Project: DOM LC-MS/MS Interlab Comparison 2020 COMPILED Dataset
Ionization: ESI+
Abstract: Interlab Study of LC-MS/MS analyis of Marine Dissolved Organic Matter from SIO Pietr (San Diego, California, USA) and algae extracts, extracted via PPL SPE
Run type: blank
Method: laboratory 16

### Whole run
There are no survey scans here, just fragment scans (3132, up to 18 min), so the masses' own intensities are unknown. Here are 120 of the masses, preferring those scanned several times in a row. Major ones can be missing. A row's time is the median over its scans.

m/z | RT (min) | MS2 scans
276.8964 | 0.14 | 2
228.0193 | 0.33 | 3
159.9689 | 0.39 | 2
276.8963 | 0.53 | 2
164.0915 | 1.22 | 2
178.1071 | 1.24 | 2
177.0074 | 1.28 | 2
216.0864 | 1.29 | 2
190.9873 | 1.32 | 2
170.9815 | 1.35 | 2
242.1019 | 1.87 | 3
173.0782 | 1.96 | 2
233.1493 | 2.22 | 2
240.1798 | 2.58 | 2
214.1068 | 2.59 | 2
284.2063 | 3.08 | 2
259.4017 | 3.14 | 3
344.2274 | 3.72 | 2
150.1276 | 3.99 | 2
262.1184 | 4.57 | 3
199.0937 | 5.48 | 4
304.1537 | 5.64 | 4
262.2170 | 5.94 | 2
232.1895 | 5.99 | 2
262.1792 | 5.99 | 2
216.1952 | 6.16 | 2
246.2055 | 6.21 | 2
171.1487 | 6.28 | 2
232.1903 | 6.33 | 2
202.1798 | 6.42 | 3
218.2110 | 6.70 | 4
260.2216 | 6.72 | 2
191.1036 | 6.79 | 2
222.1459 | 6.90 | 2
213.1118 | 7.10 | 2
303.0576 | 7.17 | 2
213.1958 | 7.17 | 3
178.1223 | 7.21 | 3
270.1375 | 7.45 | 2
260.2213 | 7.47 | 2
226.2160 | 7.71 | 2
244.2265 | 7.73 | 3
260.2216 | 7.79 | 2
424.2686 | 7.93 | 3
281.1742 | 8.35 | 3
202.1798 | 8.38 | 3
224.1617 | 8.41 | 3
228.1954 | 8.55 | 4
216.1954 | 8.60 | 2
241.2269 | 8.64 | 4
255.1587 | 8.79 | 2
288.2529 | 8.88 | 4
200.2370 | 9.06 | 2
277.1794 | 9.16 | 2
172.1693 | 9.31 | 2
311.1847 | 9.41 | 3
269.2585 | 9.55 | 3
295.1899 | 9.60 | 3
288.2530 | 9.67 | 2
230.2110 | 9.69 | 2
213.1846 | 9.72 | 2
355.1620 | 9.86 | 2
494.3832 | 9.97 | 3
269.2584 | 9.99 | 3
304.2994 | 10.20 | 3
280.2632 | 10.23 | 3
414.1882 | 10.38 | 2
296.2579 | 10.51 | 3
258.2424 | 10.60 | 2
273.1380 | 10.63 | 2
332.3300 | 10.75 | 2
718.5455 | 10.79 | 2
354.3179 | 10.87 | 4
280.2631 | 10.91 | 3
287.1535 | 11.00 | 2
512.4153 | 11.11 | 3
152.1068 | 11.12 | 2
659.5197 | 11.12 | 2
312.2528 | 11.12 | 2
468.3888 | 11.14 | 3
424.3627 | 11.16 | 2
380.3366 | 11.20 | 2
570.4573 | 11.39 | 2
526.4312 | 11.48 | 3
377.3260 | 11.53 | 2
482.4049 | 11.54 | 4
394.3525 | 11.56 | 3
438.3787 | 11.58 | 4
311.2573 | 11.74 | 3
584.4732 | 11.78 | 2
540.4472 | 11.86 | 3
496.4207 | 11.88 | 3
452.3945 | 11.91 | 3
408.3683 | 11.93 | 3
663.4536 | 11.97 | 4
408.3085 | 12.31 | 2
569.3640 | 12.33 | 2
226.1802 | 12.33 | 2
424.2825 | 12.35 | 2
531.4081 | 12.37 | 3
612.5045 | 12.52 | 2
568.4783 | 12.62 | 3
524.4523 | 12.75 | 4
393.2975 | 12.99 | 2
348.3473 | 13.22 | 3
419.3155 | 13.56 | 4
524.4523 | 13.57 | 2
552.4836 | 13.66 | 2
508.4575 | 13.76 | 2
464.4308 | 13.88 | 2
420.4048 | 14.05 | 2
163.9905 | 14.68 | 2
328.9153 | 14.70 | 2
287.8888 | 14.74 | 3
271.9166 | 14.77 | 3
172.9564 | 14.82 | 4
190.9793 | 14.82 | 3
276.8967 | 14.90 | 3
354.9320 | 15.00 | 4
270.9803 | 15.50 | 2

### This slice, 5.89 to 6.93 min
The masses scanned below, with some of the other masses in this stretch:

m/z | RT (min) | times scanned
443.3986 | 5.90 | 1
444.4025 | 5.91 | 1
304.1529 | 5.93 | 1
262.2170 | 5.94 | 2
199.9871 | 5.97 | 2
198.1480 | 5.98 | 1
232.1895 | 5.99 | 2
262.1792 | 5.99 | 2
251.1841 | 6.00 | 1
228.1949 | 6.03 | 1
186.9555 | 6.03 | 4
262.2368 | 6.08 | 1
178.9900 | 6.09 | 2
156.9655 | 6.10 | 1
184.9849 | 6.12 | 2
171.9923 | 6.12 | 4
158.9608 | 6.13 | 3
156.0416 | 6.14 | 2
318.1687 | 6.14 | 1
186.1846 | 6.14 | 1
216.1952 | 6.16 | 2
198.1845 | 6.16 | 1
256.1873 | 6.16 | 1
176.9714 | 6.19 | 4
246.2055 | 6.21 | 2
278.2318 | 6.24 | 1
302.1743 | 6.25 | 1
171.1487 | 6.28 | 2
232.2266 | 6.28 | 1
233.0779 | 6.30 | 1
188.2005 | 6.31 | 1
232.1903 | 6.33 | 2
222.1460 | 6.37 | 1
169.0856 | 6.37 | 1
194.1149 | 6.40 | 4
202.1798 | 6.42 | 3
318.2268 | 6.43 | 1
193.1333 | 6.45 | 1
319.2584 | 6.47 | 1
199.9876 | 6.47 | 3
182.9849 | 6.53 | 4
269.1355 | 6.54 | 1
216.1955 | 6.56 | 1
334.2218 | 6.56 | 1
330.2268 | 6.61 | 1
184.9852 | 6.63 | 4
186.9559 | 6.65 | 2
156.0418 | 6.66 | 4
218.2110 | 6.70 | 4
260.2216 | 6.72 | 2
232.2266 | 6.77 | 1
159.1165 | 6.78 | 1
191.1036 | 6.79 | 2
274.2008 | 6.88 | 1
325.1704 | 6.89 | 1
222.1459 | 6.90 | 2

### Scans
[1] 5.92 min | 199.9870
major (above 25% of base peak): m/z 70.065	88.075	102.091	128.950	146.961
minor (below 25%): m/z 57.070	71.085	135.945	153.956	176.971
Reads as inorganic or metal-containing ion. Confidence 0.80.

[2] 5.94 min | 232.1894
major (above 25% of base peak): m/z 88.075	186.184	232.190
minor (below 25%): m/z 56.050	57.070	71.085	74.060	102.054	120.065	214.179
C12H26NO3+; most likely C12H25NO3 as [M+H]+. No structure assigned. Confidence 0.99. Likely class: Carboxylic acids and derivatives.
Annotated peaks:
- 232.190 C12H26NO3+ (precursor)
- 214.179 C12H24NO2+ loss of H2O
- 186.184 C11H24NO+ loss of CH2O2
- 120.065 C4H10NO3+
- 102.054 C4H8NO2+
- 88.075 C4H10NO+
- 74.060 C3H8NO+
- 71.085 C5H11+
- 57.070 C4H9+
- 56.050 C3H6N+
Chance of each structure for C12H25NO3 [M+H]+:
- CCCCCCCCN(CCO)CC(=O)O (in silico) 0.15
- none of these 0.85

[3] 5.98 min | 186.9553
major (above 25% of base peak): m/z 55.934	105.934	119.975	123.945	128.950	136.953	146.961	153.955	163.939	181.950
Reads as inorganic or metal-containing ion. Confidence 0.80.

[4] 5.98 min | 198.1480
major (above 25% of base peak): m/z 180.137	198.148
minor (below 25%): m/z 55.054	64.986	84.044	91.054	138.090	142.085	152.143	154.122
Composition C11H20NO2+; not identified further. Confidence 1.00.
Annotated peaks:
- 198.148 C11H20NO2+ (precursor)
- 180.137 C11H18NO+ loss of H2O
- 154.122 C9H16NO+ loss of C2H4O
- 152.143 C10H18N+ loss of CH2O2
- 142.085 C7H12NO2+ loss of C4H8
- 138.090 C8H12NO+ loss of C3H8O
- 91.054 C7H7+
- 84.044 C4H6NO+
- 55.054 C4H7+

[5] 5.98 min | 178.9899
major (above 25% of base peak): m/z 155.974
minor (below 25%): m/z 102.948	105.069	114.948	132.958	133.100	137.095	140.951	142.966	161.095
Reads as inorganic or metal-containing ion. Confidence 0.80.

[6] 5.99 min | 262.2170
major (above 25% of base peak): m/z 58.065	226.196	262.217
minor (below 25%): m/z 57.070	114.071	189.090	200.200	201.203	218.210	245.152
Neutral losses: 2 H2O to 226.196. Formula: undetermined. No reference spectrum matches.

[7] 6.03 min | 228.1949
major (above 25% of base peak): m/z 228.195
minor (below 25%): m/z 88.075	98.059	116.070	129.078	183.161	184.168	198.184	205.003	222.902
Neutral losses: CH2O to 198.184. Formula: undetermined. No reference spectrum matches.

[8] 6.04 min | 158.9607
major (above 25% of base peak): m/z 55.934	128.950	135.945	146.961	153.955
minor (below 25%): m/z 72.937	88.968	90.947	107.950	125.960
Reads as inorganic or metal-containing ion. Confidence 0.80.

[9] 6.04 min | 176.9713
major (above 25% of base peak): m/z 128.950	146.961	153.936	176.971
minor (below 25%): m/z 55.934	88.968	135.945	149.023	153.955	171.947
Reads as inorganic or metal-containing ion. Confidence 0.80.

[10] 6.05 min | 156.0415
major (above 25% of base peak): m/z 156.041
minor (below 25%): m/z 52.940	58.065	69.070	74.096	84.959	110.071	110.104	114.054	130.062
Neutral losses: H3PO4 to 58.065. Formula: undetermined. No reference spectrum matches.

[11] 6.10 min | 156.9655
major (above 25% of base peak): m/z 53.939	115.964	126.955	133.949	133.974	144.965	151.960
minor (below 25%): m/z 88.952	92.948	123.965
Reads as inorganic or metal-containing ion. Confidence 0.80.

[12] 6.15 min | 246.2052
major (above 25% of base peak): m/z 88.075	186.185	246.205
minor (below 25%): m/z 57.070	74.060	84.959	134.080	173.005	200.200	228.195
C13H28NO3+; most likely C13H27NO3 as [M+H]+. No structure assigned. Confidence 0.89. Likely class: Carboxylic acids and derivatives.
Annotated peaks:
- 246.205 C13H28NO3+ (precursor)
- 200.200 C12H26NO+ loss of CH2O2
- 186.185 C11H24NO+ loss of C2H4O2
- 88.075 C4H10NO+
- 74.060 C3H8NO+

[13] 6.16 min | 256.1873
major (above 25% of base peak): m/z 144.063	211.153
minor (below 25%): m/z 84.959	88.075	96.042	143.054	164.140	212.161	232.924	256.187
Tentative composition C12H27NNaO3+. Another ion of the same compound would help confirm this. Confidence 0.56.
Annotated peaks:
- 256.187 C12H27NNaO3+ (precursor)
- 212.161 C10H23NNaO2+ loss of C2H4O
- 144.063 C4H11NNaO3+
- 96.042 C3H7NNaO+

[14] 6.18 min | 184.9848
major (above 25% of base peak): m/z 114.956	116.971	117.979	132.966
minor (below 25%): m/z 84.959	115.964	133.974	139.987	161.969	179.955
Reads as inorganic or metal-containing ion. Confidence 0.80.

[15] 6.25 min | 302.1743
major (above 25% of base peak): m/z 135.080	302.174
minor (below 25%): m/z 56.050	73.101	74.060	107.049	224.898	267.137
[M+H]+ of C18H23NO3; best candidate, uncertain: 4-[2-[4-(3-amino-2-hydroxypropoxy)phenyl]propan-2-yl]phenol, CC(C)(c1ccc(O)cc1)c1ccc(OCC(O)CN)cc1. Confidence 0.59. Likely class: Benzene and substituted derivatives.
Annotated peaks:
- 302.174 C18H24NO3+ (precursor)
- 267.137 C18H19O2+ loss of H2O + NH3
- 135.080 C9H11O+
- 107.049 C7H7O+
- 74.060 C3H8NO+
- 56.050 C3H6N+
Chance of each structure:
- 4-[2-[4-(3-amino-2-hydroxypropoxy)phenyl]propan-2-yl]phenol, CC(C)(c1ccc(O)cc1)c1ccc(OCC(O)CN)cc1 as [M+H]+ 0.59
- 4-[2-[4-(oxiran-2-ylmethoxy)phenyl]propan-2-yl]phenol, CC(C)(c1ccc(O)cc1)c1ccc(OCC2CO2)cc1 as [M+NH4]+ 0.03
- none of these 0.38

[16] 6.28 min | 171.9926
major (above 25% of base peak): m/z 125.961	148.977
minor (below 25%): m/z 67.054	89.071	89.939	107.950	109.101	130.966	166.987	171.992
Reads as inorganic or metal-containing ion. Confidence 0.80.

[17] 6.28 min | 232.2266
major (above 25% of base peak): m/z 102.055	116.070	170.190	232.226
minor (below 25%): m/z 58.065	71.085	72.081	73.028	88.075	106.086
C13H30NO2+; most likely C13H29NO2 as [M+H]+. No structure assigned.

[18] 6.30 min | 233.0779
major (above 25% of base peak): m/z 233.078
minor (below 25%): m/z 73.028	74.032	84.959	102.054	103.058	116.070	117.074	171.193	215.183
Tentative composition C11H14NaO4+. A better scan would help confirm this.

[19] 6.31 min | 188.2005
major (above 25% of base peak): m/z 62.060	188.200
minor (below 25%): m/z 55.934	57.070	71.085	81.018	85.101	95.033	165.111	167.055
Tentatively 2-(nonan-2-ylamino)ethanol, CCCCCCCC(C)NCCO or a related isomer (C11H25NO, [M+H]+). Confidence 0.50.
Annotated peaks:
- 188.200 C11H26NO+ (precursor)
- 85.101 C6H13+
- 71.085 C5H11+
- 62.060 C2H8NO+
- 57.070 C4H9+
Chance of each structure for C11H25NO [M+H]+:
- 2-(nonan-2-ylamino)ethanol, CCCCCCCC(C)NCCO 0.26
- none of these 0.74

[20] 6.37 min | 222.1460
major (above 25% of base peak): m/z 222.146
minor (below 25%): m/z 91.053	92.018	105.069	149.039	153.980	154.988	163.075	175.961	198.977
Composition C11H21NNaO2+; not identified further. Another ion of the same compound would help confirm this.

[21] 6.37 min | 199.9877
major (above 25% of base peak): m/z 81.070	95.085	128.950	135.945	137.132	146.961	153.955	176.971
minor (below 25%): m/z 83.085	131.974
Reads as inorganic or metal-containing ion. Confidence 0.80.

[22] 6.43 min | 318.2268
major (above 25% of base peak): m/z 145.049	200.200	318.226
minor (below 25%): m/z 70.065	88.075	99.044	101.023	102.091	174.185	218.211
Tentative composition C16H32NO5+. Confidence 0.69.
Annotated peaks:
- 318.226 C16H32NO5+ (precursor)
- 200.200 C12H26NO+
- 174.185 C10H24NO+
- 145.049 C6H9O4+
- 102.091 C5H12NO+
- 101.023 C4H5O3+
- 99.044 C5H7O2+
- 88.075 C4H10NO+
- 70.065 C4H8N+
Chance of each structure for C16H31NO5 [M+H]+:
- CCCCCCCCN(CCO)CCOC(=O)CCC(=O)O (in silico) 0.16
- none of these 0.84

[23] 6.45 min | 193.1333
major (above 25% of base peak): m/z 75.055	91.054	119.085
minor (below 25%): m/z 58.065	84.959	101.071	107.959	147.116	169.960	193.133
[M+H]+ of C11H16N2O; best candidate, uncertain: 1-methyl-1-(1-phenylpropan-2-yl)urea, CC(Cc1ccccc1)N(C)C(N)=O. Confidence 0.64.
Annotated peaks:
- 193.133 C11H17N2O+ (precursor)
- 119.085 C9H11+ loss of C2H6N2O
- 101.071 C4H9N2O+ loss of C7H8
- 91.054 C7H7+
- 75.055 C2H7N2O+
- 58.065 C3H8N+
Chance of each structure for C11H16N2O [M+H]+:
- 1-methyl-1-(1-phenylpropan-2-yl)urea, CC(Cc1ccccc1)N(C)C(N)=O 0.64
- none of these 0.36

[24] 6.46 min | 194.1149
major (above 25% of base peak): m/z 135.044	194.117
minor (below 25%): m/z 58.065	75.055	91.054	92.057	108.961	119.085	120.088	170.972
C11H16NO2+; most likely C11H15NO2 as [M+H]+. No structure assigned. Confidence 0.83.
Annotated peaks:
- 194.117 C11H16NO2+ (precursor)
- 135.044 C8H7O2+ loss of C3H9N
- 91.054 C7H7+
- 58.065 C3H8N+
Chance of each structure for C11H15NO2 [M+H]+:
- Butyl 4-aminobenzoate, CCCCOC(=O)c1ccc(N)cc1 0.26
- none of these 0.74

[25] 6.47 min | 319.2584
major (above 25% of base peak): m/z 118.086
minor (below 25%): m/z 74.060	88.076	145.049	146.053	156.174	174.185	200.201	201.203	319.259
Tentative composition C16H35N2O4+. Another ion of the same compound would help confirm this. Confidence 0.51.
Annotated peaks:
- 319.259 C16H35N2O4+ (precursor)
- 145.049 C6H9O4+
- 118.086 C5H12NO2+

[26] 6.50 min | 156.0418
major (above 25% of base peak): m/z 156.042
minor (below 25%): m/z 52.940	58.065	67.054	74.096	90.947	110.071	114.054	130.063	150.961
Tentative composition C3H11NO4P+. The call may need more than this one scan.

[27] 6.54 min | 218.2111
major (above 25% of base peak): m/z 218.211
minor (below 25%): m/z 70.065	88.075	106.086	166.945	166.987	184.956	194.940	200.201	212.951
Composition C12H28NO2+; not identified further.

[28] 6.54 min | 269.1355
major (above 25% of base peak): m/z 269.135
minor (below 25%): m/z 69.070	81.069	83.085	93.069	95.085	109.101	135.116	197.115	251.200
Tentative composition C12H22NaO5+. Another ion of the same compound would help confirm this. Confidence 0.85.
Annotated peaks:
- 269.135 C12H22NaO5+ (precursor)
- 197.115 C9H18NaO3+ loss of C3H4O2
- 135.116 C10H15+
- 109.101 C8H13+
- 95.085 C7H11+
- 93.069 C7H9+
- 83.085 C6H11+
- 81.069 C6H9+
- 69.070 C5H9+

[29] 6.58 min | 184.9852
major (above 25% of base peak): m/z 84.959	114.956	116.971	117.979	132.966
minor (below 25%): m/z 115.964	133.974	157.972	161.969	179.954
Reads as inorganic or metal-containing ion. Confidence 0.65.

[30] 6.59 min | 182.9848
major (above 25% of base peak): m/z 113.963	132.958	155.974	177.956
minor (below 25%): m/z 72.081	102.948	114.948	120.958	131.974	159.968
Reads as inorganic or metal-containing ion. Confidence 0.80.

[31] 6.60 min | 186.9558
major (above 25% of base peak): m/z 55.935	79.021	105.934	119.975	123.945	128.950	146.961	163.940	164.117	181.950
Reads as inorganic or metal-containing ion. Confidence 0.80.

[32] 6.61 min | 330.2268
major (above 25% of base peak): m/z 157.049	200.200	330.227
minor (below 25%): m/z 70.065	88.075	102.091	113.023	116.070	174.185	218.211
C17H32NO5+; most likely C17H31NO5 as [M+H]+. No structure assigned. Confidence 0.76.
Annotated peaks:
- 330.227 C17H32NO5+ (precursor)
- 218.211 C12H28NO2+
- 200.200 C12H26NO+
- 174.185 C10H24NO+
- 157.049 C7H9O4+
- 116.070 C5H10NO2+
- 113.023 C5H5O3+
- 102.091 C5H12NO+
- 88.075 C4H10NO+
- 70.065 C4H8N+

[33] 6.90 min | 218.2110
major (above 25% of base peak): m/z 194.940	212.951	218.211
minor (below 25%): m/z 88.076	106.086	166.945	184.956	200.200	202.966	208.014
Composition C12H28NO2+; not identified further.

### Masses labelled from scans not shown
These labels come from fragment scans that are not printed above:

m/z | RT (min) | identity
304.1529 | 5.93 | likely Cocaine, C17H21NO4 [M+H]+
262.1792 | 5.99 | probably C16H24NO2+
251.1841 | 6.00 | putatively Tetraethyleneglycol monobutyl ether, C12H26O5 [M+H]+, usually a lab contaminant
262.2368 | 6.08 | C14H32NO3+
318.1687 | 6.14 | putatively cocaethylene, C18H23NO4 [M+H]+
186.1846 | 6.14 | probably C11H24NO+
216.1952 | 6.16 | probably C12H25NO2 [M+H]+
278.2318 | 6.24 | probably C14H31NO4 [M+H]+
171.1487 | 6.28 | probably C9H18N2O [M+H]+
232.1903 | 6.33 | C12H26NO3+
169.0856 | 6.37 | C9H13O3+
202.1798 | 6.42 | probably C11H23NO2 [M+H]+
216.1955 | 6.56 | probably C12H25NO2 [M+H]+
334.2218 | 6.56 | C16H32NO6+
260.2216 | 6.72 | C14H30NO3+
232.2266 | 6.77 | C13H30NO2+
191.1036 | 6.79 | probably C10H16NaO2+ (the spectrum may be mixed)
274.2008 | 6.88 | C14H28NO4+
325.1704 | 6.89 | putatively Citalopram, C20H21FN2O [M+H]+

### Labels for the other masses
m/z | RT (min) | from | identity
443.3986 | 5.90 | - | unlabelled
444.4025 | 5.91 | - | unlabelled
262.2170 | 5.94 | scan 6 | unlabelled
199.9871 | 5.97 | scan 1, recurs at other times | probably an inorganic or metal-containing ion (perhaps background, or a peak's tail)
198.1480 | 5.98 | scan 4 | C11H20NO2+
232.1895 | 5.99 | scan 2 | probably C12H25NO3 [M+H]+
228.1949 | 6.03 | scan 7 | unlabelled
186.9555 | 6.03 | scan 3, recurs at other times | probably an inorganic or metal-containing ion (perhaps background, or a peak's tail)
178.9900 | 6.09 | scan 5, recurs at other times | probably an inorganic or metal-containing ion (perhaps background, or a peak's tail)
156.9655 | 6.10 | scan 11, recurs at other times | probably an inorganic or metal-containing ion (perhaps background, or a peak's tail)
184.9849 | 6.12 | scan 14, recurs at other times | probably an inorganic or metal-containing ion (perhaps background, or a peak's tail)
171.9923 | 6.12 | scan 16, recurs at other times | probably an inorganic or metal-containing ion (perhaps background, or a peak's tail)
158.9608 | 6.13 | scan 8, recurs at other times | probably an inorganic or metal-containing ion (perhaps background, or a peak's tail)
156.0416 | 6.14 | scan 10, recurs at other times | unlabelled (perhaps background, or a peak's tail)
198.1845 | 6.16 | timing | probably [M+H-H2O]+ of the molecule that gives 216.1952 (C12H25NO2)
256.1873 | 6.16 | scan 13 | tentatively C12H27NNaO3+
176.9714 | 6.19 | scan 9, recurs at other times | probably an inorganic or metal-containing ion (perhaps background, or a peak's tail)
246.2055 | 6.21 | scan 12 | probably C13H27NO3 [M+H]+
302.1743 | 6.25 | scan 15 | tentatively 4-[2-[4-(3-amino-2-hydroxypropoxy)phenyl]propan-2-yl]phenol, C18H23NO3 [M+H]+, usually a lab contaminant
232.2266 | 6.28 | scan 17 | probably C13H29NO2 [M+H]+
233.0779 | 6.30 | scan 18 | tentatively C11H14NaO4+
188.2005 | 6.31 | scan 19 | tentatively 2-(nonan-2-ylamino)ethanol or an isomer, C11H25NO [M+H]+
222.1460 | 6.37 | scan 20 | probably C11H21NNaO2+
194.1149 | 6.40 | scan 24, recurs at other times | probably C11H15NO2 [M+H]+ (perhaps background, or a peak's tail)
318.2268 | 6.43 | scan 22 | tentatively C16H32NO5+
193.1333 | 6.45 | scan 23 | tentatively 1-methyl-1-(1-phenylpropan-2-yl)urea, C11H16N2O [M+H]+
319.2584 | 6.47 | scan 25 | tentatively C16H35N2O4+
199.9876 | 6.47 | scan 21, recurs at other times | probably an inorganic or metal-containing ion (perhaps background, or a peak's tail)
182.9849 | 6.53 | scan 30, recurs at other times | probably an inorganic or metal-containing ion (perhaps background, or a peak's tail)
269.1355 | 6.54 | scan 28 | tentatively C12H22NaO5+
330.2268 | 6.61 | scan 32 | probably C17H31NO5 [M+H]+
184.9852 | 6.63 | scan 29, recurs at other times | probably an inorganic or metal-containing ion (perhaps background, or a peak's tail)
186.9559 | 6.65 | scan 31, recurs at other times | probably an inorganic or metal-containing ion (perhaps background, or a peak's tail)
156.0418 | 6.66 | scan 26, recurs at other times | tentatively C3H11NO4P+ (perhaps background, or a peak's tail)
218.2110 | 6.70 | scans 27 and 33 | probably C12H28NO2+
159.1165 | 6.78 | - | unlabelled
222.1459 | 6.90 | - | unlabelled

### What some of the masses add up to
- At 6.16 min, 2 masses probably come from one molecule, C12H25NO2: 216.1952 [M+H]+ and 198.1845 [M+H-H2O]+.